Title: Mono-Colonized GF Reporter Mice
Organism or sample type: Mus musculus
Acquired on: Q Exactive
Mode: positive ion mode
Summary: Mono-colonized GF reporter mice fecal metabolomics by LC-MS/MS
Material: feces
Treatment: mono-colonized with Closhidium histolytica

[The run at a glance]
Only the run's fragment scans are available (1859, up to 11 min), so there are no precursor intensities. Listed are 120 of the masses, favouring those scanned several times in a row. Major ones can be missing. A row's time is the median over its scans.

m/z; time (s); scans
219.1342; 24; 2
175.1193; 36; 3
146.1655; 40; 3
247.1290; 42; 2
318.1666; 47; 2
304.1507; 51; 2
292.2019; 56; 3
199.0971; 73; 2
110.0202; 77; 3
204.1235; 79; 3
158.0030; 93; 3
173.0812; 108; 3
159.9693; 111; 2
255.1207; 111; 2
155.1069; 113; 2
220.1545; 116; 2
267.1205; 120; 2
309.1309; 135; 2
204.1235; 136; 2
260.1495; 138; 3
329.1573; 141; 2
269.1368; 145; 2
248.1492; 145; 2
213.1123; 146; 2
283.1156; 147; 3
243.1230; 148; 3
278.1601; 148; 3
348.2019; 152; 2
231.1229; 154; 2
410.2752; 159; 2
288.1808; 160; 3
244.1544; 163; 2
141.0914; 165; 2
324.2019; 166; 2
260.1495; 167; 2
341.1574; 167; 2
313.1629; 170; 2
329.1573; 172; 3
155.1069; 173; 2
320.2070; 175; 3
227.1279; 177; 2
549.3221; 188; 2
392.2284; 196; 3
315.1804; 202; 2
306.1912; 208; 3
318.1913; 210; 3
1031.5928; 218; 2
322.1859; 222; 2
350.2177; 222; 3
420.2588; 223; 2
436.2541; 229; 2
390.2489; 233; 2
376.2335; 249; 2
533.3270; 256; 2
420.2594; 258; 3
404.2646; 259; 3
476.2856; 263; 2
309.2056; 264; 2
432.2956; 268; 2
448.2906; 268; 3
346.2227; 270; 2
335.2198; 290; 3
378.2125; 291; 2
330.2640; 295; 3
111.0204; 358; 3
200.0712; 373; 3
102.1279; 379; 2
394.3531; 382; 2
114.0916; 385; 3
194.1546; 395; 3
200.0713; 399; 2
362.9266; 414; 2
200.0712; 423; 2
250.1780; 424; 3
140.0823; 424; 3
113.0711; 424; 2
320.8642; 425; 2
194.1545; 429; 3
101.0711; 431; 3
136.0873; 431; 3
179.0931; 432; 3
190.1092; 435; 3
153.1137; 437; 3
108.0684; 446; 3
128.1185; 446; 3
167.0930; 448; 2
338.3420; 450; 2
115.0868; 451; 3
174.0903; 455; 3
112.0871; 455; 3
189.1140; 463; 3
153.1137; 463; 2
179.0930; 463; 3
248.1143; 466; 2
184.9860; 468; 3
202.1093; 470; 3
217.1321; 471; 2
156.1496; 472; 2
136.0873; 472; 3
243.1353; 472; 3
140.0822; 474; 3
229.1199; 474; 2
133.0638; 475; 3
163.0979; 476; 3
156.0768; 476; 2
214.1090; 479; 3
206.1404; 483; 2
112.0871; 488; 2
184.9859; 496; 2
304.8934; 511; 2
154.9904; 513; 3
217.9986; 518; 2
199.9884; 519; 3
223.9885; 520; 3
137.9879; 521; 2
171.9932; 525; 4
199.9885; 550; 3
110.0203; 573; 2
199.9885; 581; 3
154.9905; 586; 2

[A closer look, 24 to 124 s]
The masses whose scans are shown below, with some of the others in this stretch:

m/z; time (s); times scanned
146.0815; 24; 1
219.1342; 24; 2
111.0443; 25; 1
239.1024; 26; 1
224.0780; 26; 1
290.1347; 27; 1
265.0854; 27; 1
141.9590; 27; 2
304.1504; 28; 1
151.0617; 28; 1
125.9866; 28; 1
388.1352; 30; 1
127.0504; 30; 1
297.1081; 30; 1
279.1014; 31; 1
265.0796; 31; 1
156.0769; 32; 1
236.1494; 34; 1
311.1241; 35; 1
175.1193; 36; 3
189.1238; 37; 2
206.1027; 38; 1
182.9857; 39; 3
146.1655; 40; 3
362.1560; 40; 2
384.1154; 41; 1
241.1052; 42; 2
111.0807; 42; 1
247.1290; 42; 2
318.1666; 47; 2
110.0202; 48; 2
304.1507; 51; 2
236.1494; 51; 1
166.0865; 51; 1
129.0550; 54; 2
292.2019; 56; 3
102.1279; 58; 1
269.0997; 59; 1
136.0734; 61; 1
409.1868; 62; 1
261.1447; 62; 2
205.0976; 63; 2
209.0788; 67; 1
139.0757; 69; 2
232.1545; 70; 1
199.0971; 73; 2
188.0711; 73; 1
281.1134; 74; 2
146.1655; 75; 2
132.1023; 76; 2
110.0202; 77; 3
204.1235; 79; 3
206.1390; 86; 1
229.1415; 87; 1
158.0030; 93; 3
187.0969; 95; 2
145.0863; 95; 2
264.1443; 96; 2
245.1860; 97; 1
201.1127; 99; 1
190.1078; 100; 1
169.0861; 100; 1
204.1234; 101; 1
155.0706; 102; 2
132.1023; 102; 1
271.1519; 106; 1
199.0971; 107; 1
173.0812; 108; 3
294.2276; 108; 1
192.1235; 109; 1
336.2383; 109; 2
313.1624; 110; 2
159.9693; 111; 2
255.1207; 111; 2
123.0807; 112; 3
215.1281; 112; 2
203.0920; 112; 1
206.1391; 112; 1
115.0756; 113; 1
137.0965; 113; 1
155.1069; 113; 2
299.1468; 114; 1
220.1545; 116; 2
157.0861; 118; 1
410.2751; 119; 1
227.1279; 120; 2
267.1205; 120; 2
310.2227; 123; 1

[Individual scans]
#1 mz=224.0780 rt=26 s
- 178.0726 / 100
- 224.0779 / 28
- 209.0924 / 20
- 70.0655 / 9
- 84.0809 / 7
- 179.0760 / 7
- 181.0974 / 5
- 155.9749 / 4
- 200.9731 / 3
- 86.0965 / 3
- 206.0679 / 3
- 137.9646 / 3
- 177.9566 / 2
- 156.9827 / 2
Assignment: Tentatively 2-[(6-oxo-1,7-dihydropurin-2-yl)amino]propanoic acid, CC(Nc1nc2nc[nH]c2c(=O)[nH]1)C(=O)O (C8H9N5O3, [M+H]+).
Peak assignments:
m/z 70.0655 C4H8N+ (C4H2N4O3 lost)
m/z 84.0809 C5H10N+ (C3N4O3 lost)
m/z 178.0726 C7H8N5O+ (CH2O2 lost)
m/z 224.0779 precursor
Chance of each structure for C8H9N5O3 [M+H]+:
2-[(6-oxo-1,7-dihydropurin-2-yl)amino]propanoic acid, CC(Nc1nc2nc[nH]c2c(=O)[nH]1)C(=O)O: 56%
none of these: 44%

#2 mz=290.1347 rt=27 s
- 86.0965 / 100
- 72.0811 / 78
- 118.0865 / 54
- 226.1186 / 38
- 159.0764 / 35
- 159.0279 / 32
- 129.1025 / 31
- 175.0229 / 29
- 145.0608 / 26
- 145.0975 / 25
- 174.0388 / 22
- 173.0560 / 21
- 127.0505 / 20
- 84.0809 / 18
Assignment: [M+H]+ of C11H19N3O6; a weak lead is Asp-Gly-Val, CC(C)C(NC(=O)CNC(=O)C(N)CC(=O)O)C(=O)O or something close to it.
Peak assignments:
m/z 72.0811 C4H10N+
m/z 84.0809 C5H10N+
m/z 86.0965 C5H12N+
m/z 118.0865 C5H12NO2+ (C6H8N2O4 lost)
m/z 127.0505 C5H7N2O2+ (C6H13NO4 lost)
m/z 129.1025 C6H13N2O+ (C5H7NO5 lost)
m/z 145.0608 C5H9N2O3+ (C6H11NO3 lost)
m/z 145.0975 C6H13N2O2+ (C5H7NO4 lost)
m/z 159.0279 C4H5N3O4+•
m/z 159.0764 C6H11N2O3+ (C5H9NO3 lost)
m/z 173.0560 C6H9N2O4+ (C5H11NO2 lost)
m/z 175.0229 C4H5N3O5+•
m/z 226.1186 C10H16N3O3+ (CH2O2 + H2O lost)
Chance of each structure for C11H19N3O6 [M+H]+:
Asp-Gly-Val, CC(C)C(NC(=O)CNC(=O)C(N)CC(=O)O)C(=O)O: 41%
Gly-Asp-Val, CC(C)C(NC(=O)C(CC(=O)O)NC(=O)CN)C(=O)O: 6%
none of these: 53%

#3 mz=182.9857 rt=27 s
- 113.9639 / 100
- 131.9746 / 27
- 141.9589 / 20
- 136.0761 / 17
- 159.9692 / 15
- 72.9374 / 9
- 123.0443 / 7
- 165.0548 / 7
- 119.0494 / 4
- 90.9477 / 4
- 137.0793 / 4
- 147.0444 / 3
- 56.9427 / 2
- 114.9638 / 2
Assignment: Reads as iron adduct ion (FeC5H7N2O2+).

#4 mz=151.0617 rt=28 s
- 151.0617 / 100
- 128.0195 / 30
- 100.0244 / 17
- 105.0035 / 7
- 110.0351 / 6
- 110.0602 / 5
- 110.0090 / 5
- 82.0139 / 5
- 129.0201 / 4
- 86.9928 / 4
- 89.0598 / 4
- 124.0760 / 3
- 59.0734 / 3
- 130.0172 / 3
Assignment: Ion formula probably C5H12NO2S+. The selected precursor is its M+1 isotope peak.

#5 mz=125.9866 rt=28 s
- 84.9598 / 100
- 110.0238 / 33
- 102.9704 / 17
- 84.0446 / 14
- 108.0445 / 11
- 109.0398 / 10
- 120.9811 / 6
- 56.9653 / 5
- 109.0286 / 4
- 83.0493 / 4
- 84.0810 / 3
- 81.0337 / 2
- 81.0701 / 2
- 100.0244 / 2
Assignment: Reads as calcium adduct ion (CaC3H4NO2+).

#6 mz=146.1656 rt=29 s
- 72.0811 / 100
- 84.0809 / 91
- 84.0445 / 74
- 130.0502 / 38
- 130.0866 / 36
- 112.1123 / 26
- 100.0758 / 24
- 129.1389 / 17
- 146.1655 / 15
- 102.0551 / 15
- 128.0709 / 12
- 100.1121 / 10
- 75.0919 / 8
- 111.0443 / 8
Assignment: C7H19N3, seen as [M+H]+; assigned to spermidine, NCCCCNCCCN. Much of the strong signal is not assigned to this ion.

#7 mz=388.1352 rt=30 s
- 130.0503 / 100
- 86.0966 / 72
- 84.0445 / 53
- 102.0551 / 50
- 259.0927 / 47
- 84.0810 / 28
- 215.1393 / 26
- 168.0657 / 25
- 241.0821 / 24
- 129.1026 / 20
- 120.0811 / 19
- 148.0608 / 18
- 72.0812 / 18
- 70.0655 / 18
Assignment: Ion formula probably C15H22N3O9+.
Peak assignments:
m/z 70.0655 C4H8N+
m/z 72.0812 C4H10N+
m/z 84.0445 C4H6NO+
m/z 84.0810 C5H10N+
m/z 86.0966 C5H12N+
m/z 102.0551 C4H8NO2+
m/z 120.0811 C8H10N+
m/z 129.1026 C6H13N2O+
m/z 130.0503 C5H8NO3+
m/z 148.0608 C5H10NO4+
m/z 168.0657 C8H10NO3+
m/z 215.1393 C10H19N2O3+ (C5H3NO6 lost)
m/z 241.0821 C10H13N2O5+ (C5H9NO4 lost)
m/z 259.0927 C10H15N2O6+ (C5H7NO3 lost)

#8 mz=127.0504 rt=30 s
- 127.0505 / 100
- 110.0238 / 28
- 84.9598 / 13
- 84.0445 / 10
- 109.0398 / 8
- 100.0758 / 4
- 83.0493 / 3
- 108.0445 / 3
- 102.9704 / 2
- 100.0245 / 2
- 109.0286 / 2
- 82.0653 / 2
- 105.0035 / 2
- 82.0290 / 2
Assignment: Likely Thymine, Cc1cnc(O)nc1O or a close isomer (C5H6N2O2, [M+H]+).
Peak assignments:
m/z 82.0290 C4H4NO+ (CH3NO lost)
m/z 84.0445 C4H6NO+ (HNCO lost)
m/z 109.0398 C5H5N2O+ (H2O lost)
m/z 110.0238 C5H4NO2+ (NH3 lost)
m/z 127.0505 precursor
Chance of each structure for C5H6N2O2 [M+H]+:
Thymine, Cc1cnc(O)nc1O: 43%
none of these: 57%

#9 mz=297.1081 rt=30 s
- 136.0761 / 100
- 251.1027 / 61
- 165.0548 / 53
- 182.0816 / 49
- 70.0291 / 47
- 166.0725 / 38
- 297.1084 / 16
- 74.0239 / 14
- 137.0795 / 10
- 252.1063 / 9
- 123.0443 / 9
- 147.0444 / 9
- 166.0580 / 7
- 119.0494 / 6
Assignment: Tentatively NC(CC(=O)NC(Cc1ccc(O)cc1)C(=O)O)C(=O)O (C13H16N2O6, [M+H]+).
Peak assignments:
m/z 70.0291 C3H4NO+
m/z 74.0239 C2H4NO2+
m/z 119.0494 C8H7O+ (C5H10N2O5 lost)
m/z 123.0443 C7H7O2+ (C6H10N2O4 lost)
m/z 136.0761 C8H10NO+ (C5H7NO5 lost)
m/z 147.0444 C9H7O2+ (C4H10N2O4 lost)
m/z 165.0548 C9H9O3+ (C4H8N2O3 lost)
m/z 182.0816 C9H12NO3+ (C4H5NO3 lost)
m/z 251.1027 C12H15N2O4+ (CH2O2 lost)
m/z 297.1084 precursor
Chance of each structure for C13H16N2O6 [M+H]+:
NC(CC(=O)NC(Cc1ccc(O)cc1)C(=O)O)C(=O)O: 62%
Aspartyltyrosine, NC(CC(=O)O)C(=O)NC(Cc1ccc(O)cc1)C(=O)O: 9%
none of these: 29%

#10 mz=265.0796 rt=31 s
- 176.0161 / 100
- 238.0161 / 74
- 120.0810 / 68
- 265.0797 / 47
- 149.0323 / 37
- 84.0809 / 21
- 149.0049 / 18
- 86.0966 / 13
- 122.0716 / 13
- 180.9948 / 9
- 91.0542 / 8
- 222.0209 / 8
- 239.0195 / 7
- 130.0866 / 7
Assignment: The ion is C10H14N2NaO5+.

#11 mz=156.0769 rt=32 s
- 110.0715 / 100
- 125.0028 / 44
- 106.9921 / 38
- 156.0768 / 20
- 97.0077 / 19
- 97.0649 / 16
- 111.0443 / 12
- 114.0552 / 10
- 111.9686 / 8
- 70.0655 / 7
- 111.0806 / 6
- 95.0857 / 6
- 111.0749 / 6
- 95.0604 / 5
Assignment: [M+H]+ of C6H9N3O2, probably histidine, NC(Cc1c[nH]cn1)C(=O)O.

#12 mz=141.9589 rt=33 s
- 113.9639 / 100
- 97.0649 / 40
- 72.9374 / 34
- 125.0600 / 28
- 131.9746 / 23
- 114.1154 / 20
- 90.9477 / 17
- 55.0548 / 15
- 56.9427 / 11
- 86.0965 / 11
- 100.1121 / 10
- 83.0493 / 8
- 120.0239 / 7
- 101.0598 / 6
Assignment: Likely inorganic or metal-containing ion.

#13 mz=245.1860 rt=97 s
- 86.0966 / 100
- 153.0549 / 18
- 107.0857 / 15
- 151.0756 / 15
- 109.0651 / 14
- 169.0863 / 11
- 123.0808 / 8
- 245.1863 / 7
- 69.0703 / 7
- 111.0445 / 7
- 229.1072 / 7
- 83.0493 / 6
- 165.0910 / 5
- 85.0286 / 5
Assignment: Likely formula C12H24N2O3 ([M+H]+, ion C12H25N2O3+). Likely class: Carboxylic acids and derivatives.
Peak assignments:
m/z 69.0703 C5H9+ (C7H16N2O3 lost)
m/z 83.0493 C5H7O+ (C7H18N2O2 lost)
m/z 85.0286 C4H5O2+ (C8H20N2O lost)
m/z 86.0966 C5H12N+ (C7H13NO3 lost)
m/z 107.0857 C8H11+
m/z 109.0651 C7H9O+
m/z 111.0445 C6H7O2+
m/z 245.1863 precursor
Chance of each structure for C12H24N2O3 [M+H]+:
Leucylleucine, CC(C)CC(N)C(=O)NC(CC(C)C)C(=O)O: 26%
H-Leu-Ile-OH, CCC(C)C(NC(=O)C(N)CC(C)C)C(=O)O: 8%
none of these: 66%

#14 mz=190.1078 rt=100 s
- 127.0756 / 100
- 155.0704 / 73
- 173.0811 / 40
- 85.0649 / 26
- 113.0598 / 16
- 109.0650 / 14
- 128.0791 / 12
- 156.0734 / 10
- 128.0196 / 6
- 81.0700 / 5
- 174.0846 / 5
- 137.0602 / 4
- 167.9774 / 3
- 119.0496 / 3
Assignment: The ion is C8H16NO4+.
Peak assignments:
m/z 81.0700 C6H9+ (C2H7NO4 lost)
m/z 85.0649 C5H9O+ (C3H7NO3 lost)
m/z 109.0650 C7H9O+
m/z 113.0598 C6H9O2+ (C2H7NO2 lost)
m/z 127.0756 C7H11O2+ (CH5NO2 lost)
m/z 137.0602 C8H9O2+ (2 H2O + NH3 lost)
m/z 155.0704 C8H11O3+ (H2O + NH3 lost)
m/z 173.0811 C8H13O4+ (NH3 lost)

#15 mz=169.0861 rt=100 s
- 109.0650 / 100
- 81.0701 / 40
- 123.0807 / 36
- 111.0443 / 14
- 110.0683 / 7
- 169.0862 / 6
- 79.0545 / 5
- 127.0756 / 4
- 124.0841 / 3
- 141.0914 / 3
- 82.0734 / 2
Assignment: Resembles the [M+H]+ spectrum of 4-hydroxy-3-methylbenzoic acid (Cc1cc(C(=O)O)ccc1O, m/z 153.0546); the precursor differs by +CH4. Likely C9H12O3, observed as [M+H]+. The formula is firmer than the structure.
Peak assignments:
m/z 79.0545 C6H7+ (C3H6O3 lost)
m/z 81.0701 C6H9+ (C3H4O3 lost)
m/z 109.0650 C7H9O+ (C2H4O2 lost)
m/z 111.0443 C6H7O2+ (C3H6O lost)
m/z 127.0756 C7H11O2+ (C2H2O lost)
m/z 141.0914 C8H13O2+ (CO lost)
m/z 169.0862 precursor

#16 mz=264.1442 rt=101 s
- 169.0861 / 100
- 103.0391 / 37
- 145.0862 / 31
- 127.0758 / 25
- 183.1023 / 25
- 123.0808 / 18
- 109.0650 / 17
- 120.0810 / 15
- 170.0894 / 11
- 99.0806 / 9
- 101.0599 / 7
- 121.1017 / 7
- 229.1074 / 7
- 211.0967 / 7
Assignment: The ion is C11H22NO6+.
Peak assignments:
m/z 99.0806 C6H11O+ (C5H11NO5 lost)
m/z 101.0599 C5H9O2+ (C6H13NO4 lost)
m/z 103.0391 C4H7O3+ (C7H15NO3 lost)
m/z 109.0650 C7H9O+
m/z 127.0758 C7H11O2+ (C4H11NO4 lost)
m/z 145.0862 C7H13O3+ (C4H9NO3 lost)
m/z 169.0861 C9H13O3+
m/z 183.1023 C10H15O3+
m/z 211.0967 C11H15O4+ (2 H2O + NH3 lost)
m/z 229.1074 C11H17O5+ (H2O + NH3 lost)

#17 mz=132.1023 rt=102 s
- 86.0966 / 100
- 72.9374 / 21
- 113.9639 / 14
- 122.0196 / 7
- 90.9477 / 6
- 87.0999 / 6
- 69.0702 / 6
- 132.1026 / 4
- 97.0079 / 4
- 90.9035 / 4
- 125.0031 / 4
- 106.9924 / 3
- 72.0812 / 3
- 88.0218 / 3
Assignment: Likely formula C6H13NO2 ([M+H]+, ion C6H14NO2+).
Peak assignments:
m/z 69.0702 C5H9+ (CH5NO2 lost)
m/z 86.0966 C5H12N+ (CH2O2 lost)
m/z 132.1026 precursor
Chance of each structure for C6H13NO2 [M+H]+:
Leucine, CC(C)CC(N)C(=O)O: 29%
Isoleucine, CCC(C)C(N)C(=O)O: 12%
Norleucine, CCCCC(N)C(=O)O: 5%
none of these: 54%

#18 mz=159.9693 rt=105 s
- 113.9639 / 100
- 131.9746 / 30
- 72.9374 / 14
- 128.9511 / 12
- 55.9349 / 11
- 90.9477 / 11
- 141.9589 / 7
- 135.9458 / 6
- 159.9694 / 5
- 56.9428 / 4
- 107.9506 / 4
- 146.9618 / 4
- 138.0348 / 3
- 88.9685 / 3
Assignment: Likely inorganic or metal-containing ion.

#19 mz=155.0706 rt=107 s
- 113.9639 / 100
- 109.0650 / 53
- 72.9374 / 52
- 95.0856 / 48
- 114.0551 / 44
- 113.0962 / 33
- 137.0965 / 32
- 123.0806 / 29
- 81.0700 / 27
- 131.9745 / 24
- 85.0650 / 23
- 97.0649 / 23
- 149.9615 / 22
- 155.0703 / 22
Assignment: Likely formula C8H10O3 ([M+H]+, ion C8H11O3+).

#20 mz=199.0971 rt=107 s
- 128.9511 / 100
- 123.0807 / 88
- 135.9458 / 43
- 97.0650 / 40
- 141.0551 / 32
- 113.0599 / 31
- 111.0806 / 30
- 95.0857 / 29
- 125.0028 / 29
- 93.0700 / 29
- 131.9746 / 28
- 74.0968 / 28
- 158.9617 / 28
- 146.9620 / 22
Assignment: Ion formula probably C10H15O4+.
Peak assignments:
m/z 93.0700 C7H9+ (C3H6O4 lost)
m/z 95.0857 C7H11+ (C3H4O4 lost)
m/z 97.0650 C6H9O+ (C4H6O3 lost)
m/z 111.0806 C7H11O+ (C3H4O3 lost)
m/z 113.0599 C6H9O2+ (C4H6O2 lost)
m/z 141.0551 C7H9O3+ (C3H6O lost)

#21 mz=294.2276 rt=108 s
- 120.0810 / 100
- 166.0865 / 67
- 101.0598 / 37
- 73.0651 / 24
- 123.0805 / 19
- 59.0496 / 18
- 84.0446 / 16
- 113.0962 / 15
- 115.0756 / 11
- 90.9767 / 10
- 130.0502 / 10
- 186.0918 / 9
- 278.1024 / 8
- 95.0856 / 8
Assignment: The ion is C14H32NO5+. A better scan would help confirm this.
Peak assignments:
m/z 59.0496 C3H7O+
m/z 73.0651 C4H9O+
m/z 95.0856 C7H11+
m/z 101.0598 C5H9O2+
m/z 113.0962 C7H13O+
m/z 115.0756 C6H11O2+

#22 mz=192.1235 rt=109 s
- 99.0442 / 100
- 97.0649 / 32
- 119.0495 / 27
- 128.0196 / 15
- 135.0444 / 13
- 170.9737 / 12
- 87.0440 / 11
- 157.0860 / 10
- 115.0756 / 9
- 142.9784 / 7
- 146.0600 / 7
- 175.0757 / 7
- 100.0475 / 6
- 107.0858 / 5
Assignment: Likely formula C8H14O4 ([M+NH4]+, ion C8H18NO4+).
Peak assignments:
m/z 87.0440 C4H7O2+ (C4H11NO2 lost)
m/z 97.0649 C6H9O+
m/z 99.0442 C5H7O2+
m/z 115.0756 C6H11O2+ (C2H7NO2 lost)
m/z 157.0860 C8H13O3+ (H2O + NH3 lost)

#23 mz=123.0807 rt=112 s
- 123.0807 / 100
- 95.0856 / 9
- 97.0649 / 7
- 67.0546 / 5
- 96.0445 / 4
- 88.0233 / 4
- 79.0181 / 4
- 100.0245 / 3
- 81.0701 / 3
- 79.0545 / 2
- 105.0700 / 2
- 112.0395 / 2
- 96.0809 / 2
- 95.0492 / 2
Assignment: The ion is C8H11O+.
Peak assignments:
m/z 67.0546 C5H7+ (C3H4O lost)
m/z 79.0181 C5H3O+ (C3H8 lost)
m/z 79.0545 C6H7+ (C2H4O lost)
m/z 81.0701 C6H9+ (C2H2O lost)
m/z 95.0492 C6H7O+ (C2H4 lost)
m/z 95.0856 C7H11+ (CO lost)
m/z 97.0649 C6H9O+ (C2H2 lost)
m/z 105.0700 C8H9+ (H2O lost)

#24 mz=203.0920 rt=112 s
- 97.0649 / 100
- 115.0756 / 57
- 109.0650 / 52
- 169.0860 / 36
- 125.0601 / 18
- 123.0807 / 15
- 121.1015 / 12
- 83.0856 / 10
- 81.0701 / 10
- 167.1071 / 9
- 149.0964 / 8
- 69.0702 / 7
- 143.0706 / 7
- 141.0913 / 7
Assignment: Ion formula probably C9H15O5+. This ion alone may not settle the call.
Peak assignments:
m/z 69.0702 C5H9+ (C4H6O5 lost)
m/z 81.0701 C6H9+ (C3H6O5 lost)
m/z 83.0856 C6H11+ (C3H4O5 lost)
m/z 97.0649 C6H9O+ (C3H6O4 lost)
m/z 109.0650 C7H9O+ (C2H6O4 lost)
m/z 115.0756 C6H11O2+ (C3H4O3 lost)
m/z 125.0601 C7H9O2+ (C2H6O3 lost)
m/z 141.0913 C8H13O2+ (CH2O3 lost)
m/z 143.0706 C7H11O3+ (C2H4O2 lost)

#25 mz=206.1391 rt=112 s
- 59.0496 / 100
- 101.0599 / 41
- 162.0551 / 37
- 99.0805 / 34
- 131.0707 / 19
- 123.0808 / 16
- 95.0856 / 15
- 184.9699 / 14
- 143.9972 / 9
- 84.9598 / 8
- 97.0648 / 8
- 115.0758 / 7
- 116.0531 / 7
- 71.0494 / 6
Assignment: Likely formula C9H16O4 ([M+NH4]+, ion C9H20NO4+).
Peak assignments:
m/z 59.0496 C3H7O+ (C6H13NO3 lost)
m/z 71.0494 C4H7O+ (C5H13NO3 lost)
m/z 95.0856 C7H11+
m/z 97.0648 C6H9O+
m/z 99.0805 C6H11O+ (C3H9NO3 lost)
m/z 101.0599 C5H9O2+ (C4H11NO2 lost)
m/z 115.0758 C6H11O2+ (C3H9NO2 lost)
m/z 131.0707 C6H11O3+ (C3H9NO lost)

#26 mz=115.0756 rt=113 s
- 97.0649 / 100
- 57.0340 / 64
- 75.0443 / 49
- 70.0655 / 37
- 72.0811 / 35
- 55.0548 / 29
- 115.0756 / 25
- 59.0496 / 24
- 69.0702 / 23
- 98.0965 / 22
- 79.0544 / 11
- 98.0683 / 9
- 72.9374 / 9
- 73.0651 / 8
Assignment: Losses from the precursor: H2O to 97.0649, 2 H2O to 79.0544, CH2O2 to 69.0702, C2H4O2 to 55.0548. Small ions: 97.0649 C6H9O+, 75.0443 C3H7O2+, 73.0651 C4H9O+, 70.0655 C4H8N+, 69.0702 C5H9+, 59.0496 C3H7O+, 57.0340 C3H5O+, 55.0548 C4H7+. Often a marker: 70.0655 (proline immonium); isomers are possible. Formula: undetermined. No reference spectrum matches.

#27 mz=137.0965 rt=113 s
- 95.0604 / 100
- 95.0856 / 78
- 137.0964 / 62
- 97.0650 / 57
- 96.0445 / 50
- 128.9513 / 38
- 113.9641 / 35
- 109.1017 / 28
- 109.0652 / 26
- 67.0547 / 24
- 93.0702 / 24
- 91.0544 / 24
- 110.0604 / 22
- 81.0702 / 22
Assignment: The ion is C9H13O+.
Peak assignments:
m/z 67.0547 C5H7+ (C4H6O lost)
m/z 81.0702 C6H9+ (C3H4O lost)
m/z 91.0544 C7H7+ (C2H6O lost)
m/z 93.0702 C7H9+ (C2H4O lost)
m/z 95.0856 C7H11+ (C2H2O lost)
m/z 97.0650 C6H9O+ (C3H4 lost)
m/z 109.0652 C7H9O+ (C2H4 lost)
m/z 109.1017 C8H13+ (CO lost)
m/z 137.0964 precursor

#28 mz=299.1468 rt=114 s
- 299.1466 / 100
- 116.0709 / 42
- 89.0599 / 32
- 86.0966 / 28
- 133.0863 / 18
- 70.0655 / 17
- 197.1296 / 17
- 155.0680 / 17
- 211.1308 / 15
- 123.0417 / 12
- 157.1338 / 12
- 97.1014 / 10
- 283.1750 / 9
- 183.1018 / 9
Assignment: Small ions: 157.1338 C8H17N2O+, 133.0863 C6H13O3+, 116.0709 C5H10NO2+, 97.1014 C7H13+, 89.0599 C4H9O2+, 86.0966 C5H12N+, 70.0655 C4H8N+. Often a marker: 133.0863 (polyethylene glycol unit), 89.0599 (polyethylene glycol unit), 86.0966 (leucine or isoleucine immonium); isomers are possible. Tentative formulas, best first: C11H19N6O4+, score 0.33. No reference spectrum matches.

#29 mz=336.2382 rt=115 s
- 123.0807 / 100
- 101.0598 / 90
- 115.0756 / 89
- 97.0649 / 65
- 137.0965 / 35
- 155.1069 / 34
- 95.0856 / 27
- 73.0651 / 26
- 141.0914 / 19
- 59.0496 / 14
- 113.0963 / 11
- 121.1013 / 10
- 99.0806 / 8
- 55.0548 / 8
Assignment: Likely formula C16H30O6 ([M+NH4]+, ion C16H34NO6+).
Peak assignments:
m/z 55.0548 C4H7+
m/z 59.0496 C3H7O+
m/z 73.0651 C4H9O+
m/z 95.0856 C7H11+
m/z 97.0649 C6H9O+
m/z 99.0806 C6H11O+
m/z 101.0598 C5H9O2+
m/z 113.0963 C7H13O+
m/z 115.0756 C6H11O2+
m/z 137.0965 C9H13O+
m/z 141.0914 C8H13O2+
m/z 155.1069 C9H15O2+

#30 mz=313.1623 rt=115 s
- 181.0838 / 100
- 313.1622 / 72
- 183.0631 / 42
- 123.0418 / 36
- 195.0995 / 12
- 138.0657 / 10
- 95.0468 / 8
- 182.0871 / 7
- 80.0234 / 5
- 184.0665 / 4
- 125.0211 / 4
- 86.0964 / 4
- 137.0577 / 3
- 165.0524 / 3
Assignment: Likely formula C14H26O6 ([M+Na]+, ion C14H26NaO6+).
Peak assignments:
m/z 95.0468 C4H8NaO+
m/z 123.0418 C5H8NaO2+ (C9H18O4 lost)
m/z 181.0838 C8H14NaO3+ (C6H12O3 lost)
m/z 183.0631 C7H12NaO4+ (C7H14O2 lost)
m/z 195.0995 C9H16NaO3+ (C5H10O3 lost)
m/z 313.1622 precursor

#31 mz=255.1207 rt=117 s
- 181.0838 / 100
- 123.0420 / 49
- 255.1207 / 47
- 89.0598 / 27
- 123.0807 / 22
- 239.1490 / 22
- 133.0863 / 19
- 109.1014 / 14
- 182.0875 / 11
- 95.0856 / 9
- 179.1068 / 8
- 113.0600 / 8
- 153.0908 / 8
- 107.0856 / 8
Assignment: Ion formula probably C11H20NaO5+.
Peak assignments:
m/z 89.0598 C4H9O2+ (C7H11NaO3 lost)
m/z 95.0856 C7H11+ (C4H9NaO5 lost)
m/z 107.0856 C8H11+
m/z 109.1014 C8H13+ (C3H7NaO5 lost)
m/z 113.0600 C6H9O2+ (C5H11NaO3 lost)
m/z 123.0420 C5H8NaO2+ (C6H12O3 lost)
m/z 133.0863 C6H13O3+ (C5H7NaO2 lost)
m/z 153.0908 C9H13O2+
m/z 179.1068 C11H15O2+
m/z 181.0838 C8H14NaO3+ (C3H6O2 lost)
m/z 255.1207 precursor

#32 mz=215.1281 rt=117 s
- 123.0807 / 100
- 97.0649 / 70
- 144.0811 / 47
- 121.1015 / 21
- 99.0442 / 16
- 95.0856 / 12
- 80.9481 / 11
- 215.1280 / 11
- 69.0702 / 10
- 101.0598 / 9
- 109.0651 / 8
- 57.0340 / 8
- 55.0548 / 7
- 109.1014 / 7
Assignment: Likely formula C11H18O4 ([M+H]+, ion C11H19O4+).
Peak assignments:
m/z 55.0548 C4H7+ (C7H12O4 lost)
m/z 57.0340 C3H5O+ (C8H14O3 lost)
m/z 69.0702 C5H9+ (C6H10O4 lost)
m/z 95.0856 C7H11+ (C4H8O4 lost)
m/z 97.0649 C6H9O+ (C5H10O3 lost)
m/z 99.0442 C5H7O2+ (C6H12O2 lost)
m/z 101.0598 C5H9O2+ (C6H10O2 lost)
m/z 109.0651 C7H9O+ (C4H10O3 lost)
m/z 109.1014 C8H13+ (C3H6O4 lost)
m/z 215.1280 precursor

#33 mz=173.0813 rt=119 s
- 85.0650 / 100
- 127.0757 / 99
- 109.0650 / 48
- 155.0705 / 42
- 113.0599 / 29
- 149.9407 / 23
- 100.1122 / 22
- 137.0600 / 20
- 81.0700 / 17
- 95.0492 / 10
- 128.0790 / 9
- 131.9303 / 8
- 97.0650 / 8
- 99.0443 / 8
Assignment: Likely formula C8H12O4 ([M+H]+, ion C8H13O4+).
Peak assignments:
m/z 81.0700 C6H9+ (C2H4O4 lost)
m/z 85.0650 C5H9O+ (C3H4O3 lost)
m/z 95.0492 C6H7O+ (C2H6O3 lost)
m/z 97.0650 C6H9O+ (C2H4O3 lost)
m/z 99.0443 C5H7O2+ (C3H6O2 lost)
m/z 109.0650 C7H9O+ (CH2O2 + H2O lost)
m/z 113.0599 C6H9O2+ (C2H4O2 lost)
m/z 127.0757 C7H11O2+ (CH2O2 lost)
m/z 137.0600 C8H9O2+ (2 H2O lost)
m/z 155.0705 C8H11O3+ (H2O lost)

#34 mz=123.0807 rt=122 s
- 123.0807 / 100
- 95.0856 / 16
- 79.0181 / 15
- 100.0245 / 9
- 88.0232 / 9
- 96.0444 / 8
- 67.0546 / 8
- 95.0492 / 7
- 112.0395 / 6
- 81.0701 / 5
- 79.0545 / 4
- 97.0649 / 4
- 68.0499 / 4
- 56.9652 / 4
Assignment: Likely formula C8H10O ([M+H]+, ion C8H11O+).
Peak assignments:
m/z 67.0546 C5H7+ (C3H4O lost)
m/z 79.0181 C5H3O+ (C3H8 lost)
m/z 79.0545 C6H7+ (C2H4O lost)
m/z 81.0701 C6H9+ (C2H2O lost)
m/z 95.0492 C6H7O+ (C2H4 lost)
m/z 95.0856 C7H11+ (CO lost)
m/z 97.0649 C6H9O+ (C2H2 lost)

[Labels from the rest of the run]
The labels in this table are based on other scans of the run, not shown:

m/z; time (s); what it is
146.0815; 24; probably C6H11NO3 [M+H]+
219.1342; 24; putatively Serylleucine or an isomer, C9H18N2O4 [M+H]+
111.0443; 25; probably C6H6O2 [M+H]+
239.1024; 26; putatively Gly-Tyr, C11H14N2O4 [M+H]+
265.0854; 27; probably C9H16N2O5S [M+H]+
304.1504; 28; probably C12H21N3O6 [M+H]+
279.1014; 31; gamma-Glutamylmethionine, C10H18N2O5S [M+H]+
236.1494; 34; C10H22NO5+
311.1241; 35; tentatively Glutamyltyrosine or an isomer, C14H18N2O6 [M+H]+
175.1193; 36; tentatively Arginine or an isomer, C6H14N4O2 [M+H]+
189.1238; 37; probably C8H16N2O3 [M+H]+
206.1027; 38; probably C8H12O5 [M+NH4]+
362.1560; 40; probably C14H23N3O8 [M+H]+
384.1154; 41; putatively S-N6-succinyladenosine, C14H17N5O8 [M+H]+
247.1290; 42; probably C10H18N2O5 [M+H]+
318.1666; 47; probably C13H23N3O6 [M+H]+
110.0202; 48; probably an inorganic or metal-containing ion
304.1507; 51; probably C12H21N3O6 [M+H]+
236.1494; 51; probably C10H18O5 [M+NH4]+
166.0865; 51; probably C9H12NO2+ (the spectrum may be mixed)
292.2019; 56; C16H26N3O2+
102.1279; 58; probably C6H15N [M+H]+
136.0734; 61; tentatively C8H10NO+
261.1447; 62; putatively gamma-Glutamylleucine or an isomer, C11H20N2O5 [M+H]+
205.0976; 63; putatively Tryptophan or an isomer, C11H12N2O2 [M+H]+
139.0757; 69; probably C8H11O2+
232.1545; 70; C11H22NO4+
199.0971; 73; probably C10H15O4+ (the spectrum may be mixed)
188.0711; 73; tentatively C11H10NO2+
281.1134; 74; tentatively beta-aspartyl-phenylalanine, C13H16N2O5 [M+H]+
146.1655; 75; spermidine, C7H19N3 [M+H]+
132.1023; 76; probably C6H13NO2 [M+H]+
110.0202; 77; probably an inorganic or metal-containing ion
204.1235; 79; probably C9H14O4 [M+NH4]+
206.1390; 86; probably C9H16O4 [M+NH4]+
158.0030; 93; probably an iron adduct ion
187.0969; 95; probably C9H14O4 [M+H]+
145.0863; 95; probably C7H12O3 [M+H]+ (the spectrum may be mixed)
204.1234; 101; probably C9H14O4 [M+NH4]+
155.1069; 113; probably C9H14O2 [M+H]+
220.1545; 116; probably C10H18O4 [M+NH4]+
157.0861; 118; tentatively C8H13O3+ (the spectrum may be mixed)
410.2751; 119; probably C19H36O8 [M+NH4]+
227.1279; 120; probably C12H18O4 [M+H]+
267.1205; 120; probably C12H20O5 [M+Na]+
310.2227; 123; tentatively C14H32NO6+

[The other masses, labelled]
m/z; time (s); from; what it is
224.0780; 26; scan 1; tentatively 2-[(6-oxo-1,7-dihydropurin-2-yl)amino]propanoic acid, C8H9N5O3 [M+H]+
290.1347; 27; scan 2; tentatively Asp-Gly-Val or an isomer, C11H19N3O6 [M+H]+
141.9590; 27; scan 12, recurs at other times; probably an inorganic or metal-containing ion (perhaps background, or a peak's tail)
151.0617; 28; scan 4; perhaps an isotope peak of C5H12NO2S+
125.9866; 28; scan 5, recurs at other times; probably a calcium adduct ion (perhaps background, or a peak's tail)
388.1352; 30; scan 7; tentatively C15H22N3O9+
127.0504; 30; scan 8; likely Thymine or an isomer, C5H6N2O2 [M+H]+
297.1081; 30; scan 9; tentatively NC(CC(=O)NC(Cc1ccc(O)cc1)C(=O)O)C(=O)O, C13H16N2O6 [M+H]+
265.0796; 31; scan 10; probably C10H14N2NaO5+
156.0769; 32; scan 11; likely histidine, C6H9N3O2 [M+H]+
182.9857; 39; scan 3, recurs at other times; probably an iron adduct ion (perhaps background, or a peak's tail)
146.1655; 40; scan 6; likely spermidine, C7H19N3 [M+H]+ (the spectrum may be mixed)
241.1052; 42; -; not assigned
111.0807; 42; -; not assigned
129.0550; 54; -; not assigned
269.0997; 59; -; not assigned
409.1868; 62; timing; probably [2M+H]+ of the molecule that gives 205.0976 (putatively Tryptophan or an isomer)
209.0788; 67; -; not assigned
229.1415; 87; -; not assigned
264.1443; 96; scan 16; C11H22NO6+
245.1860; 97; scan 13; probably C12H24N2O3 [M+H]+
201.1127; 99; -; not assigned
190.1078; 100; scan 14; C8H16NO4+
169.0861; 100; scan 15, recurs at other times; probably C9H12O3 [M+H]+ (perhaps background, or a peak's tail)
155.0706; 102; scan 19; probably C8H10O3 [M+H]+
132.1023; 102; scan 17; probably C6H13NO2 [M+H]+
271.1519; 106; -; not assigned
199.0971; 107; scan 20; tentatively C10H15O4+
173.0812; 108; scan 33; probably C8H12O4 [M+H]+
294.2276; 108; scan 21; probably C14H32NO5+
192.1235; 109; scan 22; probably C8H14O4 [M+NH4]+
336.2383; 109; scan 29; probably C16H30O6 [M+NH4]+
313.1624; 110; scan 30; probably C14H26O6 [M+Na]+
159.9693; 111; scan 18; probably an inorganic or metal-containing ion
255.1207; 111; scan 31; tentatively C11H20NaO5+
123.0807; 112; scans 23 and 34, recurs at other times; probably C8H10O [M+H]+ (perhaps background, or a peak's tail)
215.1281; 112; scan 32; probably C11H18O4 [M+H]+
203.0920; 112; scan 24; tentatively C9H15O5+
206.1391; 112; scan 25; probably C9H16O4 [M+NH4]+
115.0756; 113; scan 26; not assigned
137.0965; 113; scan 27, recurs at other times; C9H13O+ (perhaps background, or a peak's tail)
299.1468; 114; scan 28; not assigned

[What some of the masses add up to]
- At 63 s, 2 masses probably come from one molecule, putatively Tryptophan or an isomer (C11H12N2O2): 205.0976 [M+H]+ and 409.1868 [2M+H]+.